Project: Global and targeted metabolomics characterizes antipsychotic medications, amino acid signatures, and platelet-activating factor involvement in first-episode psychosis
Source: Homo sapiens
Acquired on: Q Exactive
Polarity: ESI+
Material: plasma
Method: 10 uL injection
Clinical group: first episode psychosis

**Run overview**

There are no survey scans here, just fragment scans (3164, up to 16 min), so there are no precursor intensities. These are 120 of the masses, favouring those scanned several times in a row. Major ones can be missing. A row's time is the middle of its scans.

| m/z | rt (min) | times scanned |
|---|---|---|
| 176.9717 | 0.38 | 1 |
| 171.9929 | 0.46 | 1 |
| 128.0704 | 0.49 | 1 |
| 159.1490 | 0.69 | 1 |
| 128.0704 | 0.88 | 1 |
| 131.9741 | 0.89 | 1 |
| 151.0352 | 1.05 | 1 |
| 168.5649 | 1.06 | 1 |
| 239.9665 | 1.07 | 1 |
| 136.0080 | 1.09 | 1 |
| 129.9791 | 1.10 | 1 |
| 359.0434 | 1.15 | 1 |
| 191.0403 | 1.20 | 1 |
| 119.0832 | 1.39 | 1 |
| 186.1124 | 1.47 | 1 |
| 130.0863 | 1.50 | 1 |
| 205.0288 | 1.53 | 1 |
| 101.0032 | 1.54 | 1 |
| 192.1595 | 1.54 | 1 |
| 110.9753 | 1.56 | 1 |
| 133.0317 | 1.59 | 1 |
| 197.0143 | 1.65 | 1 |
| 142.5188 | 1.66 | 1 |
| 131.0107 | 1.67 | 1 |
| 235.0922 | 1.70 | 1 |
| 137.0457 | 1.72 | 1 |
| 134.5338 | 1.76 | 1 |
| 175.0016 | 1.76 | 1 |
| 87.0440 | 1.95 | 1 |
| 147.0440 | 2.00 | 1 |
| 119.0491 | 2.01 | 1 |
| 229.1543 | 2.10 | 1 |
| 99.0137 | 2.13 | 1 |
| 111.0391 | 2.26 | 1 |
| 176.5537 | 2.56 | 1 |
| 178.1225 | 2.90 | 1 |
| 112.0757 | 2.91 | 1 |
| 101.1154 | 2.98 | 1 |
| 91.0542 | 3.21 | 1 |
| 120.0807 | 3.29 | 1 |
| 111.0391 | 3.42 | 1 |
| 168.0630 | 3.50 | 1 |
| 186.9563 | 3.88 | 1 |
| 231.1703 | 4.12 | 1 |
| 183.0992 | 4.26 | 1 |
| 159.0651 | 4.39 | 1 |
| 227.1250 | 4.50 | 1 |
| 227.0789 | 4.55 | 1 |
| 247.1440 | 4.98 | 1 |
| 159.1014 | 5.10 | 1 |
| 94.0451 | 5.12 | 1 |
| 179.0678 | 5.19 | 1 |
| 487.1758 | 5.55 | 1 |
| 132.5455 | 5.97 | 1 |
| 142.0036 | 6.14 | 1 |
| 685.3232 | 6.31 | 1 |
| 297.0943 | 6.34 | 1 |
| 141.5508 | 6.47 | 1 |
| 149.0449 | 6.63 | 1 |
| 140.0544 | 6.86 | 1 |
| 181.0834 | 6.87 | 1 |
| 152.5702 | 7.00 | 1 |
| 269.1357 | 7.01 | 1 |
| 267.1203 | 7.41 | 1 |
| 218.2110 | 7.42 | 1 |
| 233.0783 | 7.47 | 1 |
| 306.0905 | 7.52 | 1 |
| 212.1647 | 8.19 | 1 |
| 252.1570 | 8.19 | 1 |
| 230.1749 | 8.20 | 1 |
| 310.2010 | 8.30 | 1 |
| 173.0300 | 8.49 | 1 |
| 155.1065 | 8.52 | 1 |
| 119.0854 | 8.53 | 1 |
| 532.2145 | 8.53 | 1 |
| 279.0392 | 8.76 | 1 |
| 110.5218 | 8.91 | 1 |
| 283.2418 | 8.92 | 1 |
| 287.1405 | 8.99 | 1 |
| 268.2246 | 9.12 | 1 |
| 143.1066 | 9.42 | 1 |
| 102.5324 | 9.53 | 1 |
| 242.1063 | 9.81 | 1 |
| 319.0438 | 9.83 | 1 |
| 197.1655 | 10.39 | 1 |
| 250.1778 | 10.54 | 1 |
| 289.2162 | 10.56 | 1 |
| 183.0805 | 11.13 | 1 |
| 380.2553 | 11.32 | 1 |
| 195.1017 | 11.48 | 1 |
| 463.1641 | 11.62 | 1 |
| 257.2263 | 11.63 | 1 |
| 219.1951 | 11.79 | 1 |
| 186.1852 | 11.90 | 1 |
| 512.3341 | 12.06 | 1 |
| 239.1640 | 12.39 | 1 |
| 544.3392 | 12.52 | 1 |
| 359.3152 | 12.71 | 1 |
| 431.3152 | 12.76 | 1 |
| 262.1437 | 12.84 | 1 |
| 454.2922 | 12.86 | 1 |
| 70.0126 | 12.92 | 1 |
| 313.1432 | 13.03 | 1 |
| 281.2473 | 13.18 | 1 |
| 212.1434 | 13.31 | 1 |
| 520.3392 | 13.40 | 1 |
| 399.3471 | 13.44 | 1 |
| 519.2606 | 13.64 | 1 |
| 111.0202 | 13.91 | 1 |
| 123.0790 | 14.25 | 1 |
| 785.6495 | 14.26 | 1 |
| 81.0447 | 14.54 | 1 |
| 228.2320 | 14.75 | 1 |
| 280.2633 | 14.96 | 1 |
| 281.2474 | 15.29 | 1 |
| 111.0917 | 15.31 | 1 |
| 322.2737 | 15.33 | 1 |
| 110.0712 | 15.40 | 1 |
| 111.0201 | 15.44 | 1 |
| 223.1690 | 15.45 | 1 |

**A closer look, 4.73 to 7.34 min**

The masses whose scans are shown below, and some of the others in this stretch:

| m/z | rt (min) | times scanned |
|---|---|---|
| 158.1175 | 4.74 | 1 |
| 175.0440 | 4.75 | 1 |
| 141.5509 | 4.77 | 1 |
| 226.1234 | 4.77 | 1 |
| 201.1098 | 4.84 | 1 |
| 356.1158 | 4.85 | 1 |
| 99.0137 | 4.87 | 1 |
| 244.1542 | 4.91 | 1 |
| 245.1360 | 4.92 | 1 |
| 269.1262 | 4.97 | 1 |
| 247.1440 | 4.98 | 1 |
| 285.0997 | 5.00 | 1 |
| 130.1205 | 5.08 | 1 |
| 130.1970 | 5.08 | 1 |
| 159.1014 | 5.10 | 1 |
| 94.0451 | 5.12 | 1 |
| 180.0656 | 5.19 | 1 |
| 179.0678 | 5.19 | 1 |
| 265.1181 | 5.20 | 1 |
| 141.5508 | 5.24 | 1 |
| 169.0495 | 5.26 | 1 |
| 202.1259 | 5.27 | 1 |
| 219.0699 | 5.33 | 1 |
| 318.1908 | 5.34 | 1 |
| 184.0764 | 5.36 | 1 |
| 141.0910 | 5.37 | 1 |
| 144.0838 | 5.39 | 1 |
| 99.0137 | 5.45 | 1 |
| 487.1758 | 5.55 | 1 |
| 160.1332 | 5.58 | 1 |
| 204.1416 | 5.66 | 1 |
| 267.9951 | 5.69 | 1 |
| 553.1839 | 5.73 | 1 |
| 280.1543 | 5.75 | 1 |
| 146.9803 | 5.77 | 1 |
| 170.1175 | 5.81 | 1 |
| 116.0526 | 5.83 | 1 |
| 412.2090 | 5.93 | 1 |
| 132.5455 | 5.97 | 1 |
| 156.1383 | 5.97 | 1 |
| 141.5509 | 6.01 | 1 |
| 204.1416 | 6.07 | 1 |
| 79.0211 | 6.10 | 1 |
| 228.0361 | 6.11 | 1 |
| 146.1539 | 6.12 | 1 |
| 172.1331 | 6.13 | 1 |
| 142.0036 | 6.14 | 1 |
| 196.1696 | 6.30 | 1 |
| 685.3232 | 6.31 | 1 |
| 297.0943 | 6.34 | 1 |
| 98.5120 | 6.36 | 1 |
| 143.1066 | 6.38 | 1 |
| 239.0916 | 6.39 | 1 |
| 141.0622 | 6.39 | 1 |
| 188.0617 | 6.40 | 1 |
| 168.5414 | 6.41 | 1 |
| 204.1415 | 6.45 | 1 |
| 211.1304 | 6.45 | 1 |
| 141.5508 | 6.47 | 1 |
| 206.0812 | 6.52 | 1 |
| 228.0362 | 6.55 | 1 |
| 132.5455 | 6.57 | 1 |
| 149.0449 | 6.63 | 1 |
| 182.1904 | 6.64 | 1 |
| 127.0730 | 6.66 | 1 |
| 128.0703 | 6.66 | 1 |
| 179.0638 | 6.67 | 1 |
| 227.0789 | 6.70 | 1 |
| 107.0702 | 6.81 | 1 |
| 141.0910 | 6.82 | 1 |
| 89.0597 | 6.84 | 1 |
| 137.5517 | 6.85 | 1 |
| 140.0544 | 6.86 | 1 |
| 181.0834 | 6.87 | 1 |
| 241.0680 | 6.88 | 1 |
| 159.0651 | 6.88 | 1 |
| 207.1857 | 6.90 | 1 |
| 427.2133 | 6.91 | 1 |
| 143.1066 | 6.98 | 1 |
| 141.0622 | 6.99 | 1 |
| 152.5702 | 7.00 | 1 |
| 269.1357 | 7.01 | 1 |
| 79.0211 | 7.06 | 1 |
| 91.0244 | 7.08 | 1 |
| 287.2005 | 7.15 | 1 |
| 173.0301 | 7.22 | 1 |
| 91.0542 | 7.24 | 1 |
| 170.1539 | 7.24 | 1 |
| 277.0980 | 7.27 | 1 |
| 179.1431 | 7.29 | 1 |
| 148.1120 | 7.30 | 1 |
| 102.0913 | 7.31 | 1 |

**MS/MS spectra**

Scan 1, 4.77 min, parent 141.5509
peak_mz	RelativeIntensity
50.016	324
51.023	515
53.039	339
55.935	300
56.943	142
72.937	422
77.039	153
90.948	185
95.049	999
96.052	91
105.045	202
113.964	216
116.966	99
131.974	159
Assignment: Not annotated.

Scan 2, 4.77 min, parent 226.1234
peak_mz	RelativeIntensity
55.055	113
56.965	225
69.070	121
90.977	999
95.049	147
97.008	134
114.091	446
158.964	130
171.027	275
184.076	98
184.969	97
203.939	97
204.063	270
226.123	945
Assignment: Ion formula probably C15H16NO+. This spectrum alone may not be enough to confirm it.

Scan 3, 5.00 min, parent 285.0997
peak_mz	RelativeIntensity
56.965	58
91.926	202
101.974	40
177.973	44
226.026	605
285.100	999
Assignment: Ion formula C14H18KN2O2+; adduct and structure open. This ion alone may not settle the call. (p = 0.97).
Assigned peaks: 101.974 = C4HKN+ | 226.026 = C11H9KNO2+ (C3H9N lost) | 285.100 = precursor

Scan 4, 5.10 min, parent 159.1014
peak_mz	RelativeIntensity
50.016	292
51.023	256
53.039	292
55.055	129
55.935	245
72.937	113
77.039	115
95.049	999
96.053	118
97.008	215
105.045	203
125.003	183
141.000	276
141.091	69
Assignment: C8H15O3+; most likely C8H14O3 as [M+H]+. No structure assigned. (p = 0.87).
Assigned peaks: 50.016 = C4H2+• | 51.023 = C4H3+ | 53.039 = C4H5+ | 55.055 = C4H7+ | 77.039 = C6H5+ | 95.049 = C6H7O+ | 141.091 = C8H13O2+ (H2O lost)

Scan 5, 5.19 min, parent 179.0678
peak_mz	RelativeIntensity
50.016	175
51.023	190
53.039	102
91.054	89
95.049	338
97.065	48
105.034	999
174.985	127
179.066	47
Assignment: Low-mass fragments fit 53.039 C4H5+, 51.023 C4H3+.

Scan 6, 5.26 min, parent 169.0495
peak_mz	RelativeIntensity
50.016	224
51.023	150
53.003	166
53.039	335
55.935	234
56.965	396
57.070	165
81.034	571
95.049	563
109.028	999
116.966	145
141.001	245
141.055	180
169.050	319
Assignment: C8H9O4+; most likely C8H8O4 as [M+H]+. No structure assigned. (p = 0.98). Likely class: Phenols.
Assigned peaks: 50.016 = C4H2+• | 51.023 = C4H3+ | 53.003 = C3HO+ | 53.039 = C4H5+ | 81.034 = C5H5O+ (C3H4O3 lost) | 95.049 = C6H7O+ (C2H2O3 lost) | 109.028 = C6H5O2+ (C2H4O2 lost) | 141.055 = C7H9O3+ (CO lost) | 169.050 = precursor
Chance of each structure for C8H8O4 [M+H]+: 2,6-Dimethoxyquinone, COC1=CC(=O)C=C(OC)C1=O 43% | 5-Hydroxyvanillin, COc1cc(C=O)cc(O)c1O 12% | none of these 45%

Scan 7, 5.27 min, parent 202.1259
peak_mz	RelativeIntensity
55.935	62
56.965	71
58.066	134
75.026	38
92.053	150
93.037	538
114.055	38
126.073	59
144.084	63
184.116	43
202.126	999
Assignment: Ion formula probably C10H20NOS+. (p = 0.80).
Assigned peaks: 58.066 = C3H8N+ | 75.026 = C3H7S+ | 92.053 = C3H10NS+ | 93.037 = C3H9OS+ | 144.084 = C7H14NS+ (C3H6O lost) | 184.116 = C10H18NS+ (H2O lost) | 202.126 = precursor

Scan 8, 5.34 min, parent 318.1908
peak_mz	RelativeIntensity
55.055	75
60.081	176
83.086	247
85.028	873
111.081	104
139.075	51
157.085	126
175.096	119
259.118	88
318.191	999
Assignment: A weak lead: CAR 8:1;O2, C15H27NO6, [M+H]+. (p = 0.69).
Assigned peaks: 55.055 = C4H7+ | 60.081 = C3H10N+ | 83.086 = C6H11+ | 85.028 = C4H5O2+ | 111.081 = C7H11O+ | 139.075 = C8H11O2+ | 157.085 = C8H13O3+ | 175.096 = C8H15O4+ | 259.118 = C12H19O6+ (C3H9N lost) | 318.191 = precursor

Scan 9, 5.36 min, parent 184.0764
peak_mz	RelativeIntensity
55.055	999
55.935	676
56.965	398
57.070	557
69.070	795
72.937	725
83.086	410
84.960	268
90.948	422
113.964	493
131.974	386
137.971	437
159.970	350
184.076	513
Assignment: No annotation.

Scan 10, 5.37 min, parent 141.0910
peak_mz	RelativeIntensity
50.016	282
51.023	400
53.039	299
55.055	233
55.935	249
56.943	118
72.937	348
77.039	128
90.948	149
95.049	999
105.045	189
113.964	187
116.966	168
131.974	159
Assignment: C8H13O2+; most likely C8H12O2 as [M+H]+. No structure assigned. (p = 0.97).
Assigned peaks: 50.016 = C4H2+• | 51.023 = C4H3+ (C4H10O2 lost) | 53.039 = C4H5+ (C4H8O2 lost) | 55.055 = C4H7+ (C4H6O2 lost) | 77.039 = C6H5+ | 95.049 = C6H7O+ (C2H6O lost)

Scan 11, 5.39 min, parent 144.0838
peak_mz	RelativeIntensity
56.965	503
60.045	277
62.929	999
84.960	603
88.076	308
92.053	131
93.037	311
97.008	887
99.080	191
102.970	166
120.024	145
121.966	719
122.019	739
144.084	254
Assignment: No confident match or formula.

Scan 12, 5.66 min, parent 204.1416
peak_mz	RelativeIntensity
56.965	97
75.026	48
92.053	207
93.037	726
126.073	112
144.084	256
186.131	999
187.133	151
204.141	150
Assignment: Ion formula probably C10H22NOS+. (p = 0.75).
Assigned peaks: 75.026 = C3H7S+ | 92.053 = C3H10NS+ | 93.037 = C3H9OS+ | 144.084 = C7H14NS+ (C3H8O lost) | 186.131 = C10H20NS+ (H2O lost) | 204.141 = precursor

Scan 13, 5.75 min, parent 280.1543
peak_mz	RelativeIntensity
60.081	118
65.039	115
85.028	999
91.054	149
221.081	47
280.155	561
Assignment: Level 2: Phenylacetyl-carnitine | C15H22NO4 | [M]+ | C[N+](C)(C)CC(CC(=O)O)OC(=O)Cc1ccccc1.
Assigned peaks: 60.081 = C3H10N+ protonated trimethylamine | 85.028 = C4H5O2+ acylcarnitine marker | 91.054 = C7H7+ benzyl/tropylium | 221.081 = C12H13O4+ from *CC(CC(=O)O)OC(=O)Cc1ccccc1 | 280.155 = precursor

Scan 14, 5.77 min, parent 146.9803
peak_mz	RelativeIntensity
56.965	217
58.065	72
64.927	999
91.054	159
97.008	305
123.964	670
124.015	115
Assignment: Likely inorganic or metal-containing ion. (p = 0.80)

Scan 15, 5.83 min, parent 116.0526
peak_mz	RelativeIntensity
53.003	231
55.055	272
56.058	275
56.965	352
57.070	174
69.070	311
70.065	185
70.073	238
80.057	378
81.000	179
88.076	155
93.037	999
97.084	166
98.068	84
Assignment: Ion formula probably C5H10NS+. This spectrum alone may not be enough to confirm it.

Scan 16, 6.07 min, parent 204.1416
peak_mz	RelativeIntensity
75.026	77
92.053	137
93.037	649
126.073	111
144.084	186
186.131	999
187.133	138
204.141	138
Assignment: Ion formula probably C10H22NOS+. (p = 0.75).
Assigned peaks: 75.026 = C3H7S+ | 92.053 = C3H10NS+ | 93.037 = C3H9OS+ | 144.084 = C7H14NS+ (C3H8O lost) | 186.131 = C10H20NS+ (H2O lost) | 204.141 = precursor

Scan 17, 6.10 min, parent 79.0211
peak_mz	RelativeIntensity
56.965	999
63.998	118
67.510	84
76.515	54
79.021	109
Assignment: Ion formula C2H7OS+; adduct and structure open. Some main peaks are unassigned, so the spectrum may be mixed.

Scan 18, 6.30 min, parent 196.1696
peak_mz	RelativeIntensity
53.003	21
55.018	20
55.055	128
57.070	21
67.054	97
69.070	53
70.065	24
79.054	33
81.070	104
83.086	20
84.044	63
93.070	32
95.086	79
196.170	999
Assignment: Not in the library, but it fragments like N-Octyl-2-pyrrolidone (CCCCCCCCN1CCCC1=O) offset by -2.0157 = -H2. So [M+H]+ of C12H21NO. Probably two fewer hydrogens (one more ring or double bond); the site is not known. The link is tentative.
Assigned peaks: 55.055 = C4H7+ | 57.070 = C4H9+ | 67.054 = C5H7+ | 69.070 = C5H9+ | 70.065 = C4H8N+ | 79.054 = C6H7+ | 81.070 = C6H9+ | 83.086 = C6H11+ | 84.044 = C4H6NO+ | 93.070 = C7H9+ | 95.086 = C7H11+ | 196.170 = precursor

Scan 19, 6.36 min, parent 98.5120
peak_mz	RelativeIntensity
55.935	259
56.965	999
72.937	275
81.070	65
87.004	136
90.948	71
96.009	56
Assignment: No confident match or formula.

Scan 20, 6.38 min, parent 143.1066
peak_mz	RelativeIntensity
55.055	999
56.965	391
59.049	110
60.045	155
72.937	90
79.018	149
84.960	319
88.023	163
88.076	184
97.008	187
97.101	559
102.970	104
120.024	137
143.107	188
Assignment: C8H15O2+; most likely C8H14O2 as [M+H]+. No structure assigned.

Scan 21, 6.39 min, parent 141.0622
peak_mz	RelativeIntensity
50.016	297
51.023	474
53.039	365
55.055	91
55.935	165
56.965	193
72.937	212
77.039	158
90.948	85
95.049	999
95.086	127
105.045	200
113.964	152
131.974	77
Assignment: Low-mass fragments fit 95.086 C7H11+.

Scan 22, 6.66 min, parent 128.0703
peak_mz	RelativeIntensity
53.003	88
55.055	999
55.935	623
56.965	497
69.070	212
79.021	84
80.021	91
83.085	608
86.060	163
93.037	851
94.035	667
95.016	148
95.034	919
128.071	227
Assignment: Ion formula probably C6H10NO2+. This spectrum alone may not be enough to confirm it. Some main peaks are unassigned, so the spectrum may be mixed.

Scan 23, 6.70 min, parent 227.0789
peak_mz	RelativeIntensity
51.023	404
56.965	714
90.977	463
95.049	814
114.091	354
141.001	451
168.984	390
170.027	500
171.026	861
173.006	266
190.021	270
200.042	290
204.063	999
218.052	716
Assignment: Ion formula probably C11H12N2NaO2+. This spectrum alone may not be enough to confirm it. Some main peaks are unassigned, so the spectrum may be mixed.

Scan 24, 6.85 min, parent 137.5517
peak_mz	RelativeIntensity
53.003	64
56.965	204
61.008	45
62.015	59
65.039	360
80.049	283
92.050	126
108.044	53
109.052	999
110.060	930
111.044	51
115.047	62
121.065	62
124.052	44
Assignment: Unassigned.

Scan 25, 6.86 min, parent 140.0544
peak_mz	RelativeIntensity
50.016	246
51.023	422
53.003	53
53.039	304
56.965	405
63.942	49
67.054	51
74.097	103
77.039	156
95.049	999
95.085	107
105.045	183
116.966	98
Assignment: Low-mass fragments fit 77.039 C6H5+, 67.054 C5H7+, 53.039 C4H5+, 51.023 C4H3+.

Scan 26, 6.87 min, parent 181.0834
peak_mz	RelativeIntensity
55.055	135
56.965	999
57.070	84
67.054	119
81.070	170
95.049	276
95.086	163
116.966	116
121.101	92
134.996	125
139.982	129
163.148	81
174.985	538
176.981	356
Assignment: Ion formula C8H14NaO3+; adduct and structure open. Possibly formed in the source. Some main peaks are unassigned, so the spectrum may be mixed.

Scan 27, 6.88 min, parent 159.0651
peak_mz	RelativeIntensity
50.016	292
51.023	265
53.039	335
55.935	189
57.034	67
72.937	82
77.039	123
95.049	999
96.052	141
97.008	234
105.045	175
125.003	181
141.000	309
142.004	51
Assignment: Ion formula C7H11O4+; adduct and structure open. Possibly formed in the source. (p = 0.99).
Assigned peaks: 50.016 = C4H2+• | 51.023 = C4H3+ | 53.039 = C4H5+ | 57.034 = C3H5O+ | 77.039 = C6H5+ | 95.049 = C6H7O+ (CH2O2 + H2O lost)

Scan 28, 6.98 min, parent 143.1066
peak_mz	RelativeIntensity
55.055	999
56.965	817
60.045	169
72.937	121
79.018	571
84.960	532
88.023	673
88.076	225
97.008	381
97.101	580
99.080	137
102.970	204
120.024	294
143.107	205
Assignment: C8H15O2+; most likely C8H14O2 as [M+H]+. No structure assigned. Some main peaks are unassigned, so the spectrum may be mixed.

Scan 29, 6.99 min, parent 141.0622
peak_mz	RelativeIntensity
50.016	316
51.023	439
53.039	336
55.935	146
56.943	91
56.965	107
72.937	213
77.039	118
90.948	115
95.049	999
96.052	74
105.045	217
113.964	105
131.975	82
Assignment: Not annotated.

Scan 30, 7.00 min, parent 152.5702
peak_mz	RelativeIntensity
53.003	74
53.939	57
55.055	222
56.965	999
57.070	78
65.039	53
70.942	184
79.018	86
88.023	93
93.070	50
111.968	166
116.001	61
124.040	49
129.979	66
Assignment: Unknown.

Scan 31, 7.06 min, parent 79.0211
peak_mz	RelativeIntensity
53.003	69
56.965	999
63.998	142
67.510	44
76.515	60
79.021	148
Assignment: Ion formula C2H7OS+; adduct and structure open. Some main peaks are unassigned, so the spectrum may be mixed.

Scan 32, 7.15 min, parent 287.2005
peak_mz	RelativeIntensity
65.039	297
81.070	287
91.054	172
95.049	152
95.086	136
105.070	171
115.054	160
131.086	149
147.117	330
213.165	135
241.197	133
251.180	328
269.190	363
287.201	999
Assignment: Ion formula C19H27O2+; adduct and structure open. (p = 1.00).
Assigned peaks: 65.039 = C5H5+ | 81.070 = C6H9+ | 91.054 = C7H7+ | 95.049 = C6H7O+ | 95.086 = C7H11+ | 105.070 = C8H9+ | 115.054 = C9H7+ | 131.086 = C10H11+ | 147.117 = C11H15+ | 213.165 = C16H21+ (C3H6O2 lost) | 241.197 = C18H25+ (CH2O2 lost) | 251.180 = C19H23+ (2 H2O lost) | 269.190 = C19H25O+ (H2O lost) | 287.201 = precursor

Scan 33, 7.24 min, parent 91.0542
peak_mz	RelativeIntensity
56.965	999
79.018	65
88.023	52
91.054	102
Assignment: Ion formula probably C7H7+. Possibly formed in the source. Some main peaks are unassigned, so the spectrum may be mixed.

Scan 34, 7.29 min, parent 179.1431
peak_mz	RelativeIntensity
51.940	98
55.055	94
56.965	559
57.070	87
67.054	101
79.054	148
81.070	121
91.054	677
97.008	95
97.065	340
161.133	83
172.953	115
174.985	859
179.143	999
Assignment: Ion formula probably C12H19O+.

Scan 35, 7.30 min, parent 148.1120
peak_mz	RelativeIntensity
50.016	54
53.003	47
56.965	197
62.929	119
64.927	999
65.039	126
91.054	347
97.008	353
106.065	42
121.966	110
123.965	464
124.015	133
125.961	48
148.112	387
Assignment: Low-mass fragments fit 91.054 C7H7+, 65.039 C5H5+.

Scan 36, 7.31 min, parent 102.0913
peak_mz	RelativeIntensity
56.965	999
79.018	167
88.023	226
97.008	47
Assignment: Ion formula probably C5H12NO+. This ion alone may not settle the call. Some main peaks are unassigned, so the spectrum may be mixed.

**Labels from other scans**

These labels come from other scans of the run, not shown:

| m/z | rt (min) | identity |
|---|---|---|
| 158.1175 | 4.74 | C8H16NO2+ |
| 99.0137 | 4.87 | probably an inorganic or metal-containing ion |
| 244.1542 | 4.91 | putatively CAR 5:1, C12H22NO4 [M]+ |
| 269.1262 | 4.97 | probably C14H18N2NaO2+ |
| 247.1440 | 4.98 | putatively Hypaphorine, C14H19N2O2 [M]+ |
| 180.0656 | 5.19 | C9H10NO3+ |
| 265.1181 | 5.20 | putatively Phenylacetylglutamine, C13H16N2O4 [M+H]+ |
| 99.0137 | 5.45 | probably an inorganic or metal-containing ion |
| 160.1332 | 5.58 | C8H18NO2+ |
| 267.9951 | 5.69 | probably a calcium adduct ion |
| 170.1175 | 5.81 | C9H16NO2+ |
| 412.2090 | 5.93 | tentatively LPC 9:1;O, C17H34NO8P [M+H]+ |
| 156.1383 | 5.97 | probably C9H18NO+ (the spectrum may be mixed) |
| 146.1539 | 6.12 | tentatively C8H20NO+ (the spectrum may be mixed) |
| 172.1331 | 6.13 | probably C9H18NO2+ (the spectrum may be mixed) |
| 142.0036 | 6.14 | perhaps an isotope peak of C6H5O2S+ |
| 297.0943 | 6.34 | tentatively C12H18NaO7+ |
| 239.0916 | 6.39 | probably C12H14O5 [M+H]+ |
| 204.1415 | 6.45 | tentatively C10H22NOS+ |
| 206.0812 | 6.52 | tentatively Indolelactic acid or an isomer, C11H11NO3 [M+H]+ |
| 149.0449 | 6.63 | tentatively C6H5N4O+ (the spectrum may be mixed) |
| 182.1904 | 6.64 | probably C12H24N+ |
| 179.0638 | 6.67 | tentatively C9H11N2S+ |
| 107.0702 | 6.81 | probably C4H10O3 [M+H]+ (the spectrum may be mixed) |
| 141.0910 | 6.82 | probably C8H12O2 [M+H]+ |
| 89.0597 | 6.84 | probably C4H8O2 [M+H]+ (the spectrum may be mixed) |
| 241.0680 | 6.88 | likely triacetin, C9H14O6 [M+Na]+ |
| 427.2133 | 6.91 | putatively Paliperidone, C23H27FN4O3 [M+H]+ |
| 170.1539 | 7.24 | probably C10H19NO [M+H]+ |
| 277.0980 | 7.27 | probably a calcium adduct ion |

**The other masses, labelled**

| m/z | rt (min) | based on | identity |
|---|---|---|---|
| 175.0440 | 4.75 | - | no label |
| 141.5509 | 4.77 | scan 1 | no label |
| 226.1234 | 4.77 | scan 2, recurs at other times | tentatively C15H16NO+ (perhaps background, or a peak's tail) |
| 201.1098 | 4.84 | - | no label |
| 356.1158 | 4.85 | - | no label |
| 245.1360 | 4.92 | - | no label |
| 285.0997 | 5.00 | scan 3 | probably C14H18KN2O2+ |
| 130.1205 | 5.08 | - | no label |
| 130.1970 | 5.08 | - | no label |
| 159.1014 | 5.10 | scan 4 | probably C8H14O3 [M+H]+ |
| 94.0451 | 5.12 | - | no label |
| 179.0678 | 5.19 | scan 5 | no label |
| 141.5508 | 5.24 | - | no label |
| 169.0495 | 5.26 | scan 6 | probably C8H8O4 [M+H]+ |
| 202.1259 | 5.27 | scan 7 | tentatively C10H20NOS+ |
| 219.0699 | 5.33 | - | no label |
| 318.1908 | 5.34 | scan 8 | tentatively CAR 8:1;O2, C15H27NO6 [M+H]+ |
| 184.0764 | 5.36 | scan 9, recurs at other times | no label (perhaps background, or a peak's tail) |
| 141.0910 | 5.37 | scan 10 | probably C8H12O2 [M+H]+ |
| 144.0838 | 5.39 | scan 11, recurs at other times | no label (perhaps background, or a peak's tail) |
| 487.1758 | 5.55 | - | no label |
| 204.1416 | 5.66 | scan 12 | tentatively C10H22NOS+ |
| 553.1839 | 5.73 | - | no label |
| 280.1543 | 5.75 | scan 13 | putatively Phenylacetyl-carnitine, C15H22NO4 [M]+ |
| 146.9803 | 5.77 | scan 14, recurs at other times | probably an inorganic or metal-containing ion (perhaps background, or a peak's tail) |
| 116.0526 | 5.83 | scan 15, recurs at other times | tentatively C5H10NS+ (perhaps background, or a peak's tail) |
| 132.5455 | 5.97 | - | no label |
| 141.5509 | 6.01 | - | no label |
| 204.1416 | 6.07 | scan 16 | tentatively C10H22NOS+ |
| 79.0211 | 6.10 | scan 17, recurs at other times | probably C2H7OS+ (the spectrum may be mixed) (perhaps background, or a peak's tail) |
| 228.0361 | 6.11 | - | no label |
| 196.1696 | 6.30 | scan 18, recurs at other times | probably C12H21NO [M+H]+ (perhaps background, or a peak's tail) |
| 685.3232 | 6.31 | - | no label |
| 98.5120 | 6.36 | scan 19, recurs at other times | no label (perhaps background, or a peak's tail) |
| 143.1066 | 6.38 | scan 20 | probably C8H14O2 [M+H]+ |
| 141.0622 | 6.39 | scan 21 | no label |
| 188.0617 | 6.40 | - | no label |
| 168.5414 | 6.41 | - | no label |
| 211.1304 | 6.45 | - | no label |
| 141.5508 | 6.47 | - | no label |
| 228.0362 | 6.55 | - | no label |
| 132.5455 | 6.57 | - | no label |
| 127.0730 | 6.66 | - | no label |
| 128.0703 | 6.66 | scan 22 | tentatively C6H10NO2+ (the spectrum may be mixed) |
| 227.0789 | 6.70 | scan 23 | tentatively C11H12N2NaO2+ (the spectrum may be mixed) |
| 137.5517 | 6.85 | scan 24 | no label |
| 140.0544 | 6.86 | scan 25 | no label |
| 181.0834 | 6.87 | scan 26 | probably C8H14NaO3+ (the spectrum may be mixed) |
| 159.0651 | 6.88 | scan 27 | C7H11O4+ |
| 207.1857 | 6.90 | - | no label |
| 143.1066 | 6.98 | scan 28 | probably C8H14O2 [M+H]+ (the spectrum may be mixed) |
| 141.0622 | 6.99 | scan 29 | no label |
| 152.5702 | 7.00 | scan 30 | no label |
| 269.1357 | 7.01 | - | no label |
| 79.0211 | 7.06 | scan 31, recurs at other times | probably C2H7OS+ (the spectrum may be mixed) (perhaps background, or a peak's tail) |
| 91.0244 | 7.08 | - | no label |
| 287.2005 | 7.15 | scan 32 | C19H27O2+ |
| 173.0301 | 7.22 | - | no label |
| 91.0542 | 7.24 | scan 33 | tentatively C7H7+ (the spectrum may be mixed) |
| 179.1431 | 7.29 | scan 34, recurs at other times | tentatively C12H19O+ (perhaps background, or a peak's tail) |
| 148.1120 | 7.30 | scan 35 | no label |
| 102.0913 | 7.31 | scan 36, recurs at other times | tentatively C5H12NO+ (the spectrum may be mixed) (perhaps background, or a peak's tail) |